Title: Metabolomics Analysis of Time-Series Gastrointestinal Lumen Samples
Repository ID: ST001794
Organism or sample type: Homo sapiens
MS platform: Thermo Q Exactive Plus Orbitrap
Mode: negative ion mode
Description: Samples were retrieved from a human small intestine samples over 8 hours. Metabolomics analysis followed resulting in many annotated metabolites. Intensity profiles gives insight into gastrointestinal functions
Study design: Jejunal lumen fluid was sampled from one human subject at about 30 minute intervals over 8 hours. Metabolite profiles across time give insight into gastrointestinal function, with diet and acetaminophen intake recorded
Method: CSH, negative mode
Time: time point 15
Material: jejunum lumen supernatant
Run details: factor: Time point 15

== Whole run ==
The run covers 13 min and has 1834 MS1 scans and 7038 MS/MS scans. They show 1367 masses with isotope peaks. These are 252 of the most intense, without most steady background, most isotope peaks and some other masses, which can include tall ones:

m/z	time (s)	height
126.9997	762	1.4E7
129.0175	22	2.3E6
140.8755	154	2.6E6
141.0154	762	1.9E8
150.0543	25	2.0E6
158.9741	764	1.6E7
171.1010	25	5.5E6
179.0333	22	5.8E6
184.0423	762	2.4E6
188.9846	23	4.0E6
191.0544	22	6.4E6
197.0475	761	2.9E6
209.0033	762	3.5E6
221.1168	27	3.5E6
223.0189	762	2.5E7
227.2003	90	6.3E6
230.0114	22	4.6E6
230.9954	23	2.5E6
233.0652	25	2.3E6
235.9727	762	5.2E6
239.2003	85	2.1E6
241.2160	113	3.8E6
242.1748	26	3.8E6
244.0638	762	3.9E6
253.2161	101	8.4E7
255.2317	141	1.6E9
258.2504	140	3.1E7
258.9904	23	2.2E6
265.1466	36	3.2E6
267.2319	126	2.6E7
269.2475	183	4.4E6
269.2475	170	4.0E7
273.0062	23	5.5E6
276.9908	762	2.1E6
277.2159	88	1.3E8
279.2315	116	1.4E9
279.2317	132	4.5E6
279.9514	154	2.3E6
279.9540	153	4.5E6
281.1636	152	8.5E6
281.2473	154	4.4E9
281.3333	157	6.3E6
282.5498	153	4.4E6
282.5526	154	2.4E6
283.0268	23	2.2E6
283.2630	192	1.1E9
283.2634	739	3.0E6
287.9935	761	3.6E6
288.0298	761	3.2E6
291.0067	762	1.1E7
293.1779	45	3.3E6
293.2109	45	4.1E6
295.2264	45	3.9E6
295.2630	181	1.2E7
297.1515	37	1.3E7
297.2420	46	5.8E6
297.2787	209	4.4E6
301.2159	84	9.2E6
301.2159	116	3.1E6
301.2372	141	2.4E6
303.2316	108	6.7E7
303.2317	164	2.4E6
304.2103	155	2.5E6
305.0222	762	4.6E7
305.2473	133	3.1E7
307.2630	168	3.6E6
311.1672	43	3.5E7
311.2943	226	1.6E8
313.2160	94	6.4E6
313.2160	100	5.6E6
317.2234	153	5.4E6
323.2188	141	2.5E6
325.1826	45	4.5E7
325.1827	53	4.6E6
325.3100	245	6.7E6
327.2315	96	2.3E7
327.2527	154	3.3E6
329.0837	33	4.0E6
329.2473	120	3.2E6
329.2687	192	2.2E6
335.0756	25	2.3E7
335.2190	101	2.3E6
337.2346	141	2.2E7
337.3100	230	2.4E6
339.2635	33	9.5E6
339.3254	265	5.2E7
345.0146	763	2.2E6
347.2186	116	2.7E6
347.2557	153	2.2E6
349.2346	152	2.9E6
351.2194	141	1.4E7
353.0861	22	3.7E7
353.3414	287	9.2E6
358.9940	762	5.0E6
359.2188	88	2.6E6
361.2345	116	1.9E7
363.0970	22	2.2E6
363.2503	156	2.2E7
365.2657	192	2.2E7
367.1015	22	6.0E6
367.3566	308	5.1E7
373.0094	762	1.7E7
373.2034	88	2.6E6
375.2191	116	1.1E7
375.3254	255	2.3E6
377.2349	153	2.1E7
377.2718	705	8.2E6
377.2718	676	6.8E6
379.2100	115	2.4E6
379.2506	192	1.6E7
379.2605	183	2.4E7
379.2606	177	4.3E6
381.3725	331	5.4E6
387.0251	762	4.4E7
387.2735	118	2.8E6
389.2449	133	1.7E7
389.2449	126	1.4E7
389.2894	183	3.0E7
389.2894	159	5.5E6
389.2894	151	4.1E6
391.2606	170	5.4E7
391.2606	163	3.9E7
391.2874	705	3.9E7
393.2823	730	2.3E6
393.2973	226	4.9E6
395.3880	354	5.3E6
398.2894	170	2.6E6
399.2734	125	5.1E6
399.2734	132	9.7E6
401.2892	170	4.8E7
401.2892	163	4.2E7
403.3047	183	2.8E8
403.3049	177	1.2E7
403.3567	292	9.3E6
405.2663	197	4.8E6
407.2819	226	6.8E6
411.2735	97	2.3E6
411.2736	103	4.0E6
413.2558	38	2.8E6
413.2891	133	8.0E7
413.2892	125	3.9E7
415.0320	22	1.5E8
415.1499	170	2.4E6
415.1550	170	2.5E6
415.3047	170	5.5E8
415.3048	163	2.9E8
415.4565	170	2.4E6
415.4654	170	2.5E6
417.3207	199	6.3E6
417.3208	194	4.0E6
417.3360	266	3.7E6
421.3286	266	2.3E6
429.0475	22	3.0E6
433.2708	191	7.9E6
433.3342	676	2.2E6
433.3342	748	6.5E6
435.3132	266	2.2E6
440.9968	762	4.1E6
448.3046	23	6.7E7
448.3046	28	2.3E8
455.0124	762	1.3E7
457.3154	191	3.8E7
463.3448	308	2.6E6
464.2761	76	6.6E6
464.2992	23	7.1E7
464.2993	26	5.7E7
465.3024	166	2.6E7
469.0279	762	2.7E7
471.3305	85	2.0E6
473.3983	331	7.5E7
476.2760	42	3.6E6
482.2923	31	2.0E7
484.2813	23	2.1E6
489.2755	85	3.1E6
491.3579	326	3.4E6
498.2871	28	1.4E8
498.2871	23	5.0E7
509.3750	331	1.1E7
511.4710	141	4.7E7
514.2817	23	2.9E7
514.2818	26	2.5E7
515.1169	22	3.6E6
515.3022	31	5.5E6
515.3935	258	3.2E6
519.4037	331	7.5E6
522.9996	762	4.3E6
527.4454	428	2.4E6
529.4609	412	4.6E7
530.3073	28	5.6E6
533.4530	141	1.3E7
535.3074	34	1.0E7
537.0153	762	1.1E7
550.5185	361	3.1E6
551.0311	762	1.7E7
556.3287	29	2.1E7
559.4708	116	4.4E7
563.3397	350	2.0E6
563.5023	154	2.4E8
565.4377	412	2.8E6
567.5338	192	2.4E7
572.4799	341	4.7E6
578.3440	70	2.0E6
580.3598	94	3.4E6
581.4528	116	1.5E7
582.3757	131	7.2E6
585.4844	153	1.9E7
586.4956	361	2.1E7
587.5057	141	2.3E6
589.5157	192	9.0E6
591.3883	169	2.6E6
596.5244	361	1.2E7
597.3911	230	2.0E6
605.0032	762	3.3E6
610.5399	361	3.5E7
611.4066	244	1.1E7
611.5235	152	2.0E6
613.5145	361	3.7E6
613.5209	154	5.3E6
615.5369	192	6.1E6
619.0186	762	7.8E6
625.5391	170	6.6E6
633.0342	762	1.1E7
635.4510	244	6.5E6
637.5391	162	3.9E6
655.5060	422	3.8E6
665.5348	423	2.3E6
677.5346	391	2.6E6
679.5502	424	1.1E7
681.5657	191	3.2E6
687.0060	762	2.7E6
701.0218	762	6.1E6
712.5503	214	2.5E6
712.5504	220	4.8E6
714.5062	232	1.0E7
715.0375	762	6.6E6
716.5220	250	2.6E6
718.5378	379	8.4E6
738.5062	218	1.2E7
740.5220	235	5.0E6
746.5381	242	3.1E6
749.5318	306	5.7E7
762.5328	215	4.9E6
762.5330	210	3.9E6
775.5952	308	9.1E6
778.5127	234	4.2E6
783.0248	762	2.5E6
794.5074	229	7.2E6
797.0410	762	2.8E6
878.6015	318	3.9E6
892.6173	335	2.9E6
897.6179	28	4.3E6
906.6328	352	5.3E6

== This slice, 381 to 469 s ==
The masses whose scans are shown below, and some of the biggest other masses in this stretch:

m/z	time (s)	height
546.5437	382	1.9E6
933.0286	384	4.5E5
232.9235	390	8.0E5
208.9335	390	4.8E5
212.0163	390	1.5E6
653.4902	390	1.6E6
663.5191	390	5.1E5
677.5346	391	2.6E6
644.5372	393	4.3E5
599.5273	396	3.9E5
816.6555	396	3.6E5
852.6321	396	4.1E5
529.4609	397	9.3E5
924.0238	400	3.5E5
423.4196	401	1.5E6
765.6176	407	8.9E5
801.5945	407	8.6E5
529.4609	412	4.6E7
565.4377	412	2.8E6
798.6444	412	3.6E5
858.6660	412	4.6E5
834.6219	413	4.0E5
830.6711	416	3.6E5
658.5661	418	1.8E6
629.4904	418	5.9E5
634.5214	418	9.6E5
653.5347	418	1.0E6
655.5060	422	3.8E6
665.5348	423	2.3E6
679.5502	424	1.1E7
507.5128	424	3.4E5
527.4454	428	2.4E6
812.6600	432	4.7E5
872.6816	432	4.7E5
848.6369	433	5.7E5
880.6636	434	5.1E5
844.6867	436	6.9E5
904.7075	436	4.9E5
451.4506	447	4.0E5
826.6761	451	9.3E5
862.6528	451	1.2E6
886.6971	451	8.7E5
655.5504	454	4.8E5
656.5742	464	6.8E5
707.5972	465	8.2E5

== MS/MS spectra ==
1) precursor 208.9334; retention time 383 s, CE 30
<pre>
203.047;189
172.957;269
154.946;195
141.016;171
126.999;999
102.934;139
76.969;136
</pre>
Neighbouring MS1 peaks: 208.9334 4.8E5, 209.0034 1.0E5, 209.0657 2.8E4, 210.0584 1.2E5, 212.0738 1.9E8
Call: Probably not a sample metabolite as such: magnesium adduct ion, MgC3H2O7Cl-. Estimated probability 0.50.

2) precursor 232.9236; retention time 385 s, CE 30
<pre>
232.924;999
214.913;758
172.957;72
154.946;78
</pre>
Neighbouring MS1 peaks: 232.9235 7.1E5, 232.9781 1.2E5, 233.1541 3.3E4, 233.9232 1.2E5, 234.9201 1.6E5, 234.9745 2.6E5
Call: Likely inorganic or metal-containing ion. Estimated probability 0.80.

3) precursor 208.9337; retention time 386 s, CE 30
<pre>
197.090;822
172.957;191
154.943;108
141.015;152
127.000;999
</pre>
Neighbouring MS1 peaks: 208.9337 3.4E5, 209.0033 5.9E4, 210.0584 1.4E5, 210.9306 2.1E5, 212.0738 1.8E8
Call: Likely inorganic or metal-containing ion. This scan alone may not settle the call. Estimated probability 0.78.

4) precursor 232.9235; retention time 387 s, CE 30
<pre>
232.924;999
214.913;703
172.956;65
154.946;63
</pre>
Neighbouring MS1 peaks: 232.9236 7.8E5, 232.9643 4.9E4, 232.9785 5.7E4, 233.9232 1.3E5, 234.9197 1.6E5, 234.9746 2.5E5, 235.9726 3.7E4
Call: Likely inorganic or metal-containing ion. Estimated probability 0.80.

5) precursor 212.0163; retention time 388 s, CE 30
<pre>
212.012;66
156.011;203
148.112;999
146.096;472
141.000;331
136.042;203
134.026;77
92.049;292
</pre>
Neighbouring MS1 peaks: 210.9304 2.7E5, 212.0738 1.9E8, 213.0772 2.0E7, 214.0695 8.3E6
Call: No annotation. The spectrum may be mixed.

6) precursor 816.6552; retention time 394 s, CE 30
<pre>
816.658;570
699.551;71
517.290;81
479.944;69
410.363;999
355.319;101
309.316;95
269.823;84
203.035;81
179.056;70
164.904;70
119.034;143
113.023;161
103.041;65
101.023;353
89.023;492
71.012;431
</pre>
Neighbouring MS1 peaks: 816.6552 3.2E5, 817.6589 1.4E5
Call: Unassigned.

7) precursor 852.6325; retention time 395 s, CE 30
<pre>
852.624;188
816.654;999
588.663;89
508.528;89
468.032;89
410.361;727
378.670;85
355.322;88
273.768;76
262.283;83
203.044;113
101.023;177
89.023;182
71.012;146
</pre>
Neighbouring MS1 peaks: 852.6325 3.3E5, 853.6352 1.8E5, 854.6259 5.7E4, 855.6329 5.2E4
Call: A weak lead: HexCer 40:0;O4, C46H91NO10, [M+Cl]-. Another ion of the same compound would help confirm this. Estimated probability 0.67.

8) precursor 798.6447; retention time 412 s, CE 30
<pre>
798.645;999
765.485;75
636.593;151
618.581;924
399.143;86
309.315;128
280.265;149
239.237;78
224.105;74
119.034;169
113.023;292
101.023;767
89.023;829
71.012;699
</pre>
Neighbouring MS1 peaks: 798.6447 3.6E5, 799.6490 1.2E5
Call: Peaks explained: 618.581 C40H76NO3-, 119.034 C4H7O4-, 113.023 C5H5O3-, 89.023 C3H5O3-. Probably HexCer 40:1;O3, C46H89NO9, as [M-H]-. Estimated probability 0.90.

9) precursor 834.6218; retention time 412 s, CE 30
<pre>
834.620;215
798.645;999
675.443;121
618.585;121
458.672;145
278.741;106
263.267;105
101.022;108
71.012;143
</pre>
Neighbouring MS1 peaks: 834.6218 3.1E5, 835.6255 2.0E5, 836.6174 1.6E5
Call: Probably HexCer 40:1;O3, C46H89NO9, as [M+Cl]-. Another ion of the same compound would help confirm this. Estimated probability 0.84.

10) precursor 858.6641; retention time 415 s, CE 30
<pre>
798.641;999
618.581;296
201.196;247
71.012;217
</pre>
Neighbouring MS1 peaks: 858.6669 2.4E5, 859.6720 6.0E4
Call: Elutes with scan 8, and together they fit one molecule, C46H89NO9, as [M-H]- there and [M+CH3COO]- here. Lipid HexCer 40:1;O3 (C46H89NO9, [M+CH3COO]-); chains and positions are not fixed. Estimated probability 0.94.

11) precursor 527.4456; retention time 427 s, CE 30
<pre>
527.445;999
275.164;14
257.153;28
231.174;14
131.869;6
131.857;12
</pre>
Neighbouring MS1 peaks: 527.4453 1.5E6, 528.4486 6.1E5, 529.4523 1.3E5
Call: Ion C35H59O3-, likely [M-H]- of C35H60O3; structure open. Estimated probability 0.95.
Ranked candidates for C35H60O3 [M-H]-:
- 0.45 CCCCCCCCCCCCCCCCCCOC(=O)C=Cc1cc(C(C)(C)C)c(O)c(C(C)(C)C)c1
- 0.08 CCCCCCCCCCCCCCCCCCOC(=O)C=Cc1cc(C(C)(C)C)cc(C(C)(C)C)c1O
- 0.04 octadecyl 2-(3,5-ditert-butyl-2-hydroxyphenyl)prop-2-enoate, C=C(C(=O)OCCCCCCCCCCCCCCCCCC)c1cc(C(C)(C)C)cc(C(C)(C)C)c1O
- 0.43 none of these

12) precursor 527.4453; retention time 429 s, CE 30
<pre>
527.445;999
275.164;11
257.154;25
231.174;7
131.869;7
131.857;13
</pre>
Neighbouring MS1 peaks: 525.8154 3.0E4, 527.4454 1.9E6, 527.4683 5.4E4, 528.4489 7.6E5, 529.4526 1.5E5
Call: Assigned product ions: 275.164 C17H23O3-, 257.154 C17H21O2-, 231.174 C16H23O-. Ion C35H59O3-, likely [M-H]- of C35H60O3; structure open. Estimated probability 0.95.
Ranked candidates for C35H60O3 [M-H]-:
- 0.45 CCCCCCCCCCCCCCCCCCOC(=O)C=Cc1cc(C(C)(C)C)c(O)c(C(C)(C)C)c1
- 0.08 CCCCCCCCCCCCCCCCCCOC(=O)C=Cc1cc(C(C)(C)C)cc(C(C)(C)C)c1O
- 0.04 octadecyl 2-(3,5-ditert-butyl-2-hydroxyphenyl)prop-2-enoate, C=C(C(=O)OCCCCCCCCCCCCCCCCCC)c1cc(C(C)(C)C)cc(C(C)(C)C)c1O
- 0.43 none of these

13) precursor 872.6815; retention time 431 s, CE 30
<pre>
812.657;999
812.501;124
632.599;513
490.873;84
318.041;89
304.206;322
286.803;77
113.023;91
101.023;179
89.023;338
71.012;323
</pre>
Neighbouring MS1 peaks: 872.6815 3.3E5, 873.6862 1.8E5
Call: Assigned ions: 812.657 C47H90NO9-, 304.206 C22H26N-, 113.023 C5H5O3-, 101.023 C4H5O3-, 89.023 C3H5O3-. Ion C49H94NO11-, likely [M+HCOO]- of C48H93NO9; structure open. Estimated probability 0.80.

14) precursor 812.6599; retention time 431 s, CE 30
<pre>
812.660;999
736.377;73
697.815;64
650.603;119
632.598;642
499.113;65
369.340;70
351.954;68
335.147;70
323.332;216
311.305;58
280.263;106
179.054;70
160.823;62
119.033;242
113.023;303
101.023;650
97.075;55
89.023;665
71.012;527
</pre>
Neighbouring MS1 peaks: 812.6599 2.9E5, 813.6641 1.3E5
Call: Elutes with scan 13, whose fragments include this mass, so it may be a piece broken off in the ion source. Going by this scan only: Peaks explained: 632.598 C41H78NO3-, 119.033 C4H7O4-, 113.023 C5H5O3-, 101.023 C4H5O3-. The ion is C47H90NO9-. Estimated probability 0.92.

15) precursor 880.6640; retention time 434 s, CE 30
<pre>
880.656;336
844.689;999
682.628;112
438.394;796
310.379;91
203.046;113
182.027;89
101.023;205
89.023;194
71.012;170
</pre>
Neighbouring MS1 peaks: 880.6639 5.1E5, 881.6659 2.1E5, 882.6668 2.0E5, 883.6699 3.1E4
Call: Tentative composition C48H95ClNO10-. Another ion of the same compound would help confirm this. Estimated probability 0.80.

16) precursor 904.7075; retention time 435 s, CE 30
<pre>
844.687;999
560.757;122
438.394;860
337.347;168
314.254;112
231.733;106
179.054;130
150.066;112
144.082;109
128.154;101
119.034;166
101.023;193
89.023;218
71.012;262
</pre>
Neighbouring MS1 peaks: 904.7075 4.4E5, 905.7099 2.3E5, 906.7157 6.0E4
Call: Comes out with scan 15, and the two masses fit one molecule, C48H95NO10, as [M+Cl]- there and [M+CH3COO]- here. So this ion is probably C50H98NO12-.

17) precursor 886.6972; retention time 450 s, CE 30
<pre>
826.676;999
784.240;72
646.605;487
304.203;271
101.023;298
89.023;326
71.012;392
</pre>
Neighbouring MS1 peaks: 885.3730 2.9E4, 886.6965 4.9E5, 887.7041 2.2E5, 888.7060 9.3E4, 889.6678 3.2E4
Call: Fragments: 826.676 C48H92NO9-, 101.023 C4H5O3-, 89.023 C3H5O3-, 71.012 C3H3O2-. Lipid HexCer 42:1;O3 (C48H93NO9, [M+CH3COO]-); chains and positions are not fixed. Estimated probability 0.95.

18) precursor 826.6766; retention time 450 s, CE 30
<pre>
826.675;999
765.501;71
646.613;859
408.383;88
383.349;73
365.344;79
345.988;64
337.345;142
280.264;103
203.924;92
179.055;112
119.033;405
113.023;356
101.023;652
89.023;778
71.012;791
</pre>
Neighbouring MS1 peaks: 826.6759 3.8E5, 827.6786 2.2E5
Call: Comes out with scan 17, and the two masses fit one molecule, C48H93NO9, as [M+CH3COO]- there and [M-H]- here. Fragments: 646.613 C42H80NO3-, 89.023 C3H5O3-. Lipid HexCer 42:1;O3 (C48H93NO9, [M-H]-); chains and positions are not fixed. Estimated probability 0.92.

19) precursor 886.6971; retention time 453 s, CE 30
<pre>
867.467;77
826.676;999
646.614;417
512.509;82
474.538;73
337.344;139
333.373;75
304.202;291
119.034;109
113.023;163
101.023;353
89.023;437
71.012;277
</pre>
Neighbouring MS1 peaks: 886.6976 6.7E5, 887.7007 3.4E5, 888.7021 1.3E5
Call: Assigned ions: 826.676 C48H92NO9-, 101.023 C4H5O3-. Lipid HexCer 42:1;O3 (C48H93NO9, [M+CH3COO]-); chains and positions are not fixed. Estimated probability 0.95.

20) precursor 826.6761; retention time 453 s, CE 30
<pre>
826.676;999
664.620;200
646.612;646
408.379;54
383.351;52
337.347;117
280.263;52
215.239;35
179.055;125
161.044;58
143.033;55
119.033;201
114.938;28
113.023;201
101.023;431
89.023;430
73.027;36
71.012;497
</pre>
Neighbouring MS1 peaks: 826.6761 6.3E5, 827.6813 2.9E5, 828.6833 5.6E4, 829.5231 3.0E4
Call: Appears at about the same time as scan 17, and together they fit one molecule, C48H93NO9, as [M+CH3COO]- there and [M-H]- here. Fragment formulas: 664.620 C42H82NO4-, 646.612 C42H80NO3-, 179.055 C6H11O6-, 119.033 C4H7O4-, 101.023 C4H5O3-, 89.023 C3H5O3-. Lipid HexCer 42:1;O3 (C48H93NO9, [M-H]-); chains and positions are not fixed. Estimated probability 0.92.

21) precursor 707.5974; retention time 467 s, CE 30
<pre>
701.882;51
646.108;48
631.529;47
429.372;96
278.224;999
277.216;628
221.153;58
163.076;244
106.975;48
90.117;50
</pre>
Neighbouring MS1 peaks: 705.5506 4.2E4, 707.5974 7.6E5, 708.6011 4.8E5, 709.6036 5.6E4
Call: Formula candidates: C47H79O4- 0.61. If right, neutral C47H80O4, [M-H]-. Under C47H79O4-: fragments: 429.372 C29H49O2-, 277.216 C18H29O2-, 221.153 C14H21O2-, 163.076 C10H11O2-.

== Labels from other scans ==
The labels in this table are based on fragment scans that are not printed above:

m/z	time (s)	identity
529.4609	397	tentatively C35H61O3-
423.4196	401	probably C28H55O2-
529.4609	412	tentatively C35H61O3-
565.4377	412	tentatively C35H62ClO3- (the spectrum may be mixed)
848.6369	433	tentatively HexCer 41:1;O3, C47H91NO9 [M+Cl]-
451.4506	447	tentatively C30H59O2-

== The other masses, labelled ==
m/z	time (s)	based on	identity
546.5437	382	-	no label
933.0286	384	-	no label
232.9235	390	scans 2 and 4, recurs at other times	probably an inorganic or metal-containing ion (perhaps background, or a peak's tail)
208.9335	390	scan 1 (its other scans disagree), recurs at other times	probably a magnesium adduct ion (perhaps background, or a peak's tail)
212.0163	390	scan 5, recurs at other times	no label (perhaps background, or a peak's tail)
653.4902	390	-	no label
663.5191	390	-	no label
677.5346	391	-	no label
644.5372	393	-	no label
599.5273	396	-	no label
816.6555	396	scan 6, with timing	probably [M-H]- of the molecule that gives 852.6321 (tentatively HexCer 40:0;O4)
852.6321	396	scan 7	tentatively HexCer 40:0;O4, C46H91NO10 [M+Cl]-
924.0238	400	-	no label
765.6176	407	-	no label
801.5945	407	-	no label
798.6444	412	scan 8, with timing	probably [M-H]- of the molecule that gives 858.6660 (HexCer 40:1;O3)
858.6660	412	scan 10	HexCer 40:1;O3, C46H89NO9 [M+CH3COO]-
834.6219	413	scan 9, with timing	probably [M+Cl]- of the molecule that gives 858.6660 (HexCer 40:1;O3)
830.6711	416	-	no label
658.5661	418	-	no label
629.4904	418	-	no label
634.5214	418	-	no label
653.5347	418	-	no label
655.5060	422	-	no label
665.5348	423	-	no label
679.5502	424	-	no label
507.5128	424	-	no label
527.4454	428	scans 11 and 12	probably C35H60O3 [M-H]-
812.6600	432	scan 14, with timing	probably [M-H]- of the molecule that gives 848.6369 (tentatively HexCer 41:1;O3)
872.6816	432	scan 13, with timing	probably [M+CH3COO]- of the molecule that gives 848.6369 (tentatively HexCer 41:1;O3)
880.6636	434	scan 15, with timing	probably [M+Cl]- of the molecule that gives 904.7075 (C48H95NO10)
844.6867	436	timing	probably [M-H]- of the molecule that gives 904.7075 (C48H95NO10)
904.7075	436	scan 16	probably C48H95NO10 [M+CH3COO]-
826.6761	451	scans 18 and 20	HexCer 42:1;O3, C48H93NO9 [M-H]-
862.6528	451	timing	probably [M+Cl]- of the molecule that gives 826.6761 (HexCer 42:1;O3)
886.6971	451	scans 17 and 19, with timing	probably [M+CH3COO]- of the molecule that gives 826.6761 (HexCer 42:1;O3)
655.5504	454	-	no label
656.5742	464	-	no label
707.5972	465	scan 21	no label

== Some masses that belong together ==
- At 396 s, 2 masses probably come from one molecule, tentatively HexCer 40:0;O4 (C46H91NO10): 852.6321 [M+Cl]- and 816.6555 [M-H]-.
- At 412 s, 3 masses probably come from one molecule, HexCer 40:1;O3 (C46H89NO9): 858.6660 [M+CH3COO]-, 798.6444 [M-H]- and 834.6219 [M+Cl]-.
- At 433 s, 3 masses probably come from one molecule, tentatively HexCer 41:1;O3 (C47H91NO9): 848.6369 [M+Cl]-, 812.6600 [M-H]- and 872.6816 [M+CH3COO]-.
- At 436 s, 3 masses probably come from one molecule, C48H95NO10: 904.7075 [M+CH3COO]-, 844.6867 [M-H]- and 880.6636 [M+Cl]-.
- At 451 s, 3 masses probably come from one molecule, HexCer 42:1;O3 (C48H93NO9): 826.6761 [M-H]-, 886.6971 [M+CH3COO]- and 862.6528 [M+Cl]-.